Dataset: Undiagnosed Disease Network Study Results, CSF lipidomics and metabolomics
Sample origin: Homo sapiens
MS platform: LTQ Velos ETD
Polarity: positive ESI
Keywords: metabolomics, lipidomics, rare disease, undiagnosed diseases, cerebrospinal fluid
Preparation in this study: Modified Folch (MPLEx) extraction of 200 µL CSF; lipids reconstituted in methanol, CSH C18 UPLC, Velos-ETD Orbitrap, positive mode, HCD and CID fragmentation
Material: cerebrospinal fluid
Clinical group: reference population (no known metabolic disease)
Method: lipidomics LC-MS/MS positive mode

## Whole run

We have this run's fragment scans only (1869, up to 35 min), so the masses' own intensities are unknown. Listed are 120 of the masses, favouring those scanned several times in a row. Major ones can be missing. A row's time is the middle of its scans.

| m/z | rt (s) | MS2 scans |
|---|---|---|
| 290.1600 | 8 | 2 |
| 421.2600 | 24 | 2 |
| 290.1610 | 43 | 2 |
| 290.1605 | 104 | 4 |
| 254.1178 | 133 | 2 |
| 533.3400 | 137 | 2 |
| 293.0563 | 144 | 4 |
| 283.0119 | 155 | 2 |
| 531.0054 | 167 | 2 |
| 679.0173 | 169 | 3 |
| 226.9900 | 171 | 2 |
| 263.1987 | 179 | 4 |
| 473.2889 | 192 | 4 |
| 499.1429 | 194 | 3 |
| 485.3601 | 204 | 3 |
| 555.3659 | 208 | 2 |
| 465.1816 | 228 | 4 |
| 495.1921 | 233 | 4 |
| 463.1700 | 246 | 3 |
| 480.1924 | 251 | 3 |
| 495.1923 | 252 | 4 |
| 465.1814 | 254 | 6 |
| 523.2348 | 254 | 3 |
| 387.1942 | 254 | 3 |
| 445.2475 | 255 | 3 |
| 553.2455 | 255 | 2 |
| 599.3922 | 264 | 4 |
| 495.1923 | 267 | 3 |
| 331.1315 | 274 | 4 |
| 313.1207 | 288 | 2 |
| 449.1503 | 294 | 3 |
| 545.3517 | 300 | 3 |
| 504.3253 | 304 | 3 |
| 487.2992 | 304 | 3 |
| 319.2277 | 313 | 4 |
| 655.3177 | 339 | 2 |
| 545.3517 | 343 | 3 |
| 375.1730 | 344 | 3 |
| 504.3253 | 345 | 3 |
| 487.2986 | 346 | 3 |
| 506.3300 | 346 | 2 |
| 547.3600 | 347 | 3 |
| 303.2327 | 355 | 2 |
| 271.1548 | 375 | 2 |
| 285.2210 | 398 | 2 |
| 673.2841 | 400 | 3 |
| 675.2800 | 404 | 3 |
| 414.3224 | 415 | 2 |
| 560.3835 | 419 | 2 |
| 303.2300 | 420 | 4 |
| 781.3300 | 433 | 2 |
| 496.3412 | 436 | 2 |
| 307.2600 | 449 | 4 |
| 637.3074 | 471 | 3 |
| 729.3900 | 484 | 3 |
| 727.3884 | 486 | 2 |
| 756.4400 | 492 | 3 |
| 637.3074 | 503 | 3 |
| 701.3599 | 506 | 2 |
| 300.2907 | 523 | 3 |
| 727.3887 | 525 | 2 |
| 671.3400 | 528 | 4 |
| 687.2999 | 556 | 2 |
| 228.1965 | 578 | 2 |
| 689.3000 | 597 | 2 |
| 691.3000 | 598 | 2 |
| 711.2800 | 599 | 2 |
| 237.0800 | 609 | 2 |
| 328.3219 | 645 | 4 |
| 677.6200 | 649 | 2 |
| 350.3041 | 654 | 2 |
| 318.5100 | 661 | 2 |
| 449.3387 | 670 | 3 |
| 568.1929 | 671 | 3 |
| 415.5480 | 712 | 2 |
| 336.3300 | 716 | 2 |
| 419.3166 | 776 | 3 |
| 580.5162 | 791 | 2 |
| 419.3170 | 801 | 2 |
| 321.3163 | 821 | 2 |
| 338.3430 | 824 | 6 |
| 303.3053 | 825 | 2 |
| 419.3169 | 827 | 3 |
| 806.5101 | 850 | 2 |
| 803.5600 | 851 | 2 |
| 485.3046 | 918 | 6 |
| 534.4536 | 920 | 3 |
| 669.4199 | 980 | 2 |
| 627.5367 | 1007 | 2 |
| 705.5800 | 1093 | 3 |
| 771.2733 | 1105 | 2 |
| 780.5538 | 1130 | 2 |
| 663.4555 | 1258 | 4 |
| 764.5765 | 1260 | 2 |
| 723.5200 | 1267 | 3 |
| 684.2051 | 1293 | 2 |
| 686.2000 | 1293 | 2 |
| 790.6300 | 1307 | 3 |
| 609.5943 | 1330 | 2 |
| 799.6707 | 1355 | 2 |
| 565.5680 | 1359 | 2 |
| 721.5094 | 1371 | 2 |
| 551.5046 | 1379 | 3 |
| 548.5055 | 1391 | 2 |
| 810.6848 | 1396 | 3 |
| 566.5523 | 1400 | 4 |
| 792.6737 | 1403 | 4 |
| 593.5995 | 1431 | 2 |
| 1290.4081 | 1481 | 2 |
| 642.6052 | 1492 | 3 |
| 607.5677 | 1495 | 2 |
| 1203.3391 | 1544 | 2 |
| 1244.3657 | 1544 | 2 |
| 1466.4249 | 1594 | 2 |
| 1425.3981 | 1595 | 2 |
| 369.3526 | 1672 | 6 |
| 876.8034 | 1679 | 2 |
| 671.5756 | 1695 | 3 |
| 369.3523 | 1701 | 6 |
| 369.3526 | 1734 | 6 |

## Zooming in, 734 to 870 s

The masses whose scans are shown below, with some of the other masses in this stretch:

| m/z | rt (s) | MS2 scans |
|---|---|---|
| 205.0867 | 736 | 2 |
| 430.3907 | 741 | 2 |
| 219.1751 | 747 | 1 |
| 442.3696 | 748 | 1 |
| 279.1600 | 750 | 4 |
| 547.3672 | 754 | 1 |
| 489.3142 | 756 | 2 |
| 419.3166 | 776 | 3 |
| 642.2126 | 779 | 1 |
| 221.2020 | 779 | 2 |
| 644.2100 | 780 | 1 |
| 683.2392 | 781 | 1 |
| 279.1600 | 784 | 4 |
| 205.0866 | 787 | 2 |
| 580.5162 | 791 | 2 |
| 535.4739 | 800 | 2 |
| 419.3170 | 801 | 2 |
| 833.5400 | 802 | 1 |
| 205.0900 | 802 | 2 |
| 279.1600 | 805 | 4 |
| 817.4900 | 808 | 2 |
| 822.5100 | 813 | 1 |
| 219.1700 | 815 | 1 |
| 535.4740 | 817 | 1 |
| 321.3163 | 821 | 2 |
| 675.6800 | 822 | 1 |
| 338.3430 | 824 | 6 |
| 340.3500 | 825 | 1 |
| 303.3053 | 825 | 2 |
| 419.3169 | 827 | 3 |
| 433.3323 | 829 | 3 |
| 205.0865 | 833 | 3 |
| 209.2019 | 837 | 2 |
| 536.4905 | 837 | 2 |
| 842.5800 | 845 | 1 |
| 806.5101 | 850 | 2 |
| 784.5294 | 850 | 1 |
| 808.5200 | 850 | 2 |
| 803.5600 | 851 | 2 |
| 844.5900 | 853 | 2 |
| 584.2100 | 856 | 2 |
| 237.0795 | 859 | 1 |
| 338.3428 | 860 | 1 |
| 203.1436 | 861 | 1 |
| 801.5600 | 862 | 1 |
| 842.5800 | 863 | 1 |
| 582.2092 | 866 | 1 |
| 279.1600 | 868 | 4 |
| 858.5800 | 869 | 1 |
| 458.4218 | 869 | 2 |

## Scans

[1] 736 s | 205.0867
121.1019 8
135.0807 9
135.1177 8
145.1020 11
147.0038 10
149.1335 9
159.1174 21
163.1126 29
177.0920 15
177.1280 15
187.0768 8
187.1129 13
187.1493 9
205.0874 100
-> Ion formula probably C12H13O3+. A better scan would help confirm this.

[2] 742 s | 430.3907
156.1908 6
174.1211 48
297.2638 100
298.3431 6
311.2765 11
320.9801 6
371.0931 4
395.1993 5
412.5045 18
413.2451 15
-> Ion formula C25H52NO4+; adduct and structure open. A better scan would help confirm this.

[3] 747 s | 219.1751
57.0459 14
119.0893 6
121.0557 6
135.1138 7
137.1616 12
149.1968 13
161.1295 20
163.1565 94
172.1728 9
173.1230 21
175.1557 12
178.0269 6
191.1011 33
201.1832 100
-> Ion formula C15H23O+; adduct and structure open. A better scan would help confirm this.

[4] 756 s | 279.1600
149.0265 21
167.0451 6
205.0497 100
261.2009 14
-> Ion formula C16H23O4+; adduct and structure open. A better scan would help confirm this. Some main peaks are unassigned, so the spectrum may be mixed.

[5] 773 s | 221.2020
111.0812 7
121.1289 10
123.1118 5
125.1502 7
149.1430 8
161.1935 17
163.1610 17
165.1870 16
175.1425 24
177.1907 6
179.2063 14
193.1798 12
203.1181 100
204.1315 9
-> Ion formula probably C14H25N2+. A better scan would help confirm this.

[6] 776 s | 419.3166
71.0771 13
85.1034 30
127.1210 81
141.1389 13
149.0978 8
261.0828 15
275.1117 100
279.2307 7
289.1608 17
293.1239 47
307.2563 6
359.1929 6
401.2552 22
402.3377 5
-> Ion formula C26H43O4+; adduct and structure open. A better scan would help confirm this. Some main peaks are unassigned, so the spectrum may be mixed.

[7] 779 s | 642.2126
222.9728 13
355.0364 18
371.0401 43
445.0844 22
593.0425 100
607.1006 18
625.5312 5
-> Likely siloxane background ion. A better scan would help confirm this.

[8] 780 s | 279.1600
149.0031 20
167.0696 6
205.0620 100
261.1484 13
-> Ion formula C16H23O4+; adduct and structure open. A better scan would help confirm this. Some main peaks are unassigned, so the spectrum may be mixed.

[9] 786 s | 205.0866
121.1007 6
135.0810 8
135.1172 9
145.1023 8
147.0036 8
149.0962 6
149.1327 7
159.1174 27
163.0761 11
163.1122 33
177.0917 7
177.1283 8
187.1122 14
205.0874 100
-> Ion formula probably C12H13O3+. A better scan would help confirm this.

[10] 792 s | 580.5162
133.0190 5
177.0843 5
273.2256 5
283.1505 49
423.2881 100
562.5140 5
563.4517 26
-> Ion formula probably C32H70NO7+. A better scan would help confirm this. Some main peaks are unassigned, so the spectrum may be mixed.

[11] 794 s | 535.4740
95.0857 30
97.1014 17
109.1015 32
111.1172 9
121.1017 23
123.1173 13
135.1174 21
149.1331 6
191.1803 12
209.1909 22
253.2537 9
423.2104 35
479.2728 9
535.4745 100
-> Ion formula C34H63O4+; adduct and structure open. Class: Glycerolipids.
Annotated peaks:
  95.0857 = C7H11+
  97.1014 = C7H13+
  109.1015 = C8H13+
  111.1172 = C8H15+
  121.1017 = C9H13+
  123.1173 = C9H15+
  135.1174 = C10H15+
  149.1331 = C11H17+
  191.1803 = C14H23+
  209.1909 = C14H25O+
  253.2537 = C17H33O+
  535.4745 = C34H63O4+ precursor

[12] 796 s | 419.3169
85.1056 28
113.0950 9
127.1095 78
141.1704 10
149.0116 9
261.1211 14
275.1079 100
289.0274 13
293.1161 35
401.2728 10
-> Ion formula C26H43O4+; adduct and structure open. A better scan would help confirm this. Some main peaks are unassigned, so the spectrum may be mixed.

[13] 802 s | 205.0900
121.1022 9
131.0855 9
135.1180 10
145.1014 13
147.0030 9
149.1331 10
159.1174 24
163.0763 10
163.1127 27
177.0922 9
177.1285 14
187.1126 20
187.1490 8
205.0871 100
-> Ion formula probably C9H17O3S+. This spectrum alone may not be enough to confirm it.

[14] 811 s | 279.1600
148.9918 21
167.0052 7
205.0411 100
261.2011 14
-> Ion formula C16H23O4+; adduct and structure open. A better scan would help confirm this. Some main peaks are unassigned, so the spectrum may be mixed.

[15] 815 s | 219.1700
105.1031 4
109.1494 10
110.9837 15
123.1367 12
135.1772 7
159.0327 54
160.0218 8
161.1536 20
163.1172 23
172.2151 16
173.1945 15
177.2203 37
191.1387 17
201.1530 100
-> Losses from the precursor: C2H4 to 191.1387. Low-mass fragments fit 161.1536 C9H21O2+.

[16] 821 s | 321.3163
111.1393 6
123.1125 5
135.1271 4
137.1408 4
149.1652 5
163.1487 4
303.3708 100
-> Ion formula C22H41O+; adduct and structure open. A better scan would help confirm this. Some main peaks are unassigned, so the spectrum may be mixed.

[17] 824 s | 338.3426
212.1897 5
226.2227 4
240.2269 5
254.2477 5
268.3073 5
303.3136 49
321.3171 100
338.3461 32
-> Ion formula probably C22H44NO+.
Annotated peaks:
  254.2477 = C16H32NO+ (C6H12 lost)
  321.3171 = C22H41O+ (NH3 lost)
  338.3461 = C22H44NO+ precursor

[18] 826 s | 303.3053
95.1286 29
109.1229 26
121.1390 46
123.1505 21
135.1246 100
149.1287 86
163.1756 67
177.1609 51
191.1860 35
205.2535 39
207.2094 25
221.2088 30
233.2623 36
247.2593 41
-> Ion formula C22H39+; adduct and structure open. A better scan would help confirm this.

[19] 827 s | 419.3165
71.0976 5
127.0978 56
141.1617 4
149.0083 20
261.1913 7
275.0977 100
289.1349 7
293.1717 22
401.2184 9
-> Ion formula probably C26H43O4+. A better scan would help confirm this. Some main peaks are unassigned, so the spectrum may be mixed.

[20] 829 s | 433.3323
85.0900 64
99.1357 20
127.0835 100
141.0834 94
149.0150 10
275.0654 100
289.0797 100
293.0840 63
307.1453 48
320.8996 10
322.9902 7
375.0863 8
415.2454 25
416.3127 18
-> Ion formula probably C27H45O4+. A better scan would help confirm this. Some main peaks are unassigned, so the spectrum may be mixed.

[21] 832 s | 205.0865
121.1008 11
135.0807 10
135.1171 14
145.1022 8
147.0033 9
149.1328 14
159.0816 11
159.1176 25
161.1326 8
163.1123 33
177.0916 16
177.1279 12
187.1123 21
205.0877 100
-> Ion formula C12H13O3+; adduct and structure open. A better scan would help confirm this.

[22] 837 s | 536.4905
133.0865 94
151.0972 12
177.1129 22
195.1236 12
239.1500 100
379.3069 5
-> Low-mass fragments fit 151.0972 C6H15O4+, 133.0865 C6H13O3+. Possible markers: 133.0865 (polyethylene glycol unit).

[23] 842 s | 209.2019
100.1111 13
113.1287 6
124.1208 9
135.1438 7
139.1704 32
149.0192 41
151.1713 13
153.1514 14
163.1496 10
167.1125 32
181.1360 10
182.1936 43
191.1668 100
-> Ion formula probably C13H25N2+.

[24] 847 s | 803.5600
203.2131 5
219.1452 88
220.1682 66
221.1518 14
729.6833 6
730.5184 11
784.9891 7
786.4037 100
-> Ion formula probably C48H73N4O6+. The selected precursor is its M+2 isotope peak.

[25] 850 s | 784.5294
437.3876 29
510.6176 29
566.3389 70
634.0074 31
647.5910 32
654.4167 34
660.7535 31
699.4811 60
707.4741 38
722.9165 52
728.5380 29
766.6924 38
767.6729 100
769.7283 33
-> Ion formula probably C48H70N3O6+. This ion alone may not settle the call.

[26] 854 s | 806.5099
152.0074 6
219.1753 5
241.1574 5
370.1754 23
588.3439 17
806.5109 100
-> [M+Na]+ of C48H69N3O6; a weak lead is CC(C)Cc1cc(Cn2c(=O)n(Cc3cc(CC(C)C)c(O)c(C(C)(C)C)c3)c(=O)n(Cc3cc(CC(C)C)c(O)c(C(C)(C)C)c3)c2=O)cc(C(C)(C)C)c1O or something close to it. Class: Benzene and substituted derivatives.
Annotated peaks:
  152.0074 = C3H3N3NaO3+
  219.1753 = C15H23O+
  241.1574 = C15H22NaO+
  370.1754 = C18H25N3NaO4+
  806.5109 = C48H69N3NaO6+ precursor

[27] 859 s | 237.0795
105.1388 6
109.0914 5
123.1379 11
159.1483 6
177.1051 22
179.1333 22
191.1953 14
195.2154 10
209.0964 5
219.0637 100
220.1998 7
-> Ion formula probably C12H14ClN2O+.

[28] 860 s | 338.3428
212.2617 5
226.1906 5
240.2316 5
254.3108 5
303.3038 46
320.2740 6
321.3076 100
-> Ion formula probably C22H44NO+. A better scan would help confirm this.

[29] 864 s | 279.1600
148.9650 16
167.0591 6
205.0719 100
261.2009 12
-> Ion formula C16H23O4+; adduct and structure open. A better scan would help confirm this. Some main peaks are unassigned, so the spectrum may be mixed.

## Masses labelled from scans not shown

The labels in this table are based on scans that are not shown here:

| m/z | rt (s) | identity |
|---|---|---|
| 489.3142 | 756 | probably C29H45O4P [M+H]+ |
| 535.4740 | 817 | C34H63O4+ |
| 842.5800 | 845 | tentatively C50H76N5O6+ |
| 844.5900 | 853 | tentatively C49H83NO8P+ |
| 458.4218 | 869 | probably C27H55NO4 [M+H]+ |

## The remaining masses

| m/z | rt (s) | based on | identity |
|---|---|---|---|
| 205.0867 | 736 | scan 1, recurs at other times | tentatively C12H13O3+ (perhaps background, or a peak's tail) |
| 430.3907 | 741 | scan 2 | probably C25H52NO4+ |
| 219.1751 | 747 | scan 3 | probably C15H23O+ |
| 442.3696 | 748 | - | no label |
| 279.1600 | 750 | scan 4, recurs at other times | probably C16H23O4+ (the spectrum may be mixed) (perhaps background, or a peak's tail) |
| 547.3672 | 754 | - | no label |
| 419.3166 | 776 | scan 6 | probably C26H43O4+ (the spectrum may be mixed) |
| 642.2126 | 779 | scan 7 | probably a siloxane background ion |
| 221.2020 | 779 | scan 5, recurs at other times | tentatively C14H25N2+ (perhaps background, or a peak's tail) |
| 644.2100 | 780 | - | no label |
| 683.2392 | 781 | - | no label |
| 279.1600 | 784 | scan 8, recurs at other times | probably C16H23O4+ (the spectrum may be mixed) (perhaps background, or a peak's tail) |
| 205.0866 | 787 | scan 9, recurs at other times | tentatively C12H13O3+ (perhaps background, or a peak's tail) |
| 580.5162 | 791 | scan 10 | tentatively C32H70NO7+ (the spectrum may be mixed) |
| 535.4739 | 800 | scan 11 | C34H63O4+ |
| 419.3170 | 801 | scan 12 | probably C26H43O4+ (the spectrum may be mixed) |
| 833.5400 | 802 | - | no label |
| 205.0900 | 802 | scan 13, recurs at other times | tentatively C9H17O3S+ (perhaps background, or a peak's tail) |
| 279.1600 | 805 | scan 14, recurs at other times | probably C16H23O4+ (the spectrum may be mixed) (perhaps background, or a peak's tail) |
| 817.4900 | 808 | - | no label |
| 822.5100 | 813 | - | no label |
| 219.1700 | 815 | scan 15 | no label |
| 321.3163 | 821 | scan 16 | probably C22H41O+ (the spectrum may be mixed) |
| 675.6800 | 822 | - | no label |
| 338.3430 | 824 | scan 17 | tentatively C22H44NO+ |
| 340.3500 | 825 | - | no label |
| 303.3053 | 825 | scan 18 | probably C22H39+ |
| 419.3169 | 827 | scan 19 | tentatively C26H43O4+ (the spectrum may be mixed) |
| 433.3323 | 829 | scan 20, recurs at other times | tentatively C27H45O4+ (the spectrum may be mixed) (perhaps background, or a peak's tail) |
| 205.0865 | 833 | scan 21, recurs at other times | probably C12H13O3+ (perhaps background, or a peak's tail) |
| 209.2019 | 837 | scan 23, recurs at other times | tentatively C13H25N2+ (perhaps background, or a peak's tail) |
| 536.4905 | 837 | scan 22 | no label |
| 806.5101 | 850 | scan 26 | tentatively CC(C)Cc1cc(Cn2c(=O)n(Cc3cc(CC(C)C)c(O)c(C(C)(C)C)c3)c(=O)n(Cc3cc(CC(C)C)c(O)c(C(C)(C)C)c3)c2=O)cc(C(C)(C)C)c1O or an isomer, C48H69N3O6 [M+Na]+, usually a lab contaminant |
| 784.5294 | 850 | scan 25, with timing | probably [M+H]+ of the molecule that gives 806.5101 (C48H69N3O6), usually a lab contaminant |
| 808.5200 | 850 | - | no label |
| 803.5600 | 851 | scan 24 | perhaps an isotope peak of C48H73N4O6+ |
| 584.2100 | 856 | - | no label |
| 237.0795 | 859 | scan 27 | tentatively C12H14ClN2O+ |
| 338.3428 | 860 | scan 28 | tentatively C22H44NO+ |
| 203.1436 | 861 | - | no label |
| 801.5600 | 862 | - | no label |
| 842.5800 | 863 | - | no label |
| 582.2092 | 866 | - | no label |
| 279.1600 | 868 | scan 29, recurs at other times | probably C16H23O4+ (the spectrum may be mixed) (perhaps background, or a peak's tail) |
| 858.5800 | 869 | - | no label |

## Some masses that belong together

- At 850 s, 2 masses probably come from one molecule, tentatively CC(C)Cc1cc(Cn2c(=O)n(Cc3cc(CC(C)C)c(O)c(C(C)(C)C)c3)c(=O)n(Cc3cc(CC(C)C)c(O)c(C(C)(C)C)c3)c2=O)cc(C(C)(C)C)c1O or an isomer (C48H69N3O6), usually a lab contaminant: 806.5101 [M+Na]+ and 784.5294 [M+H]+.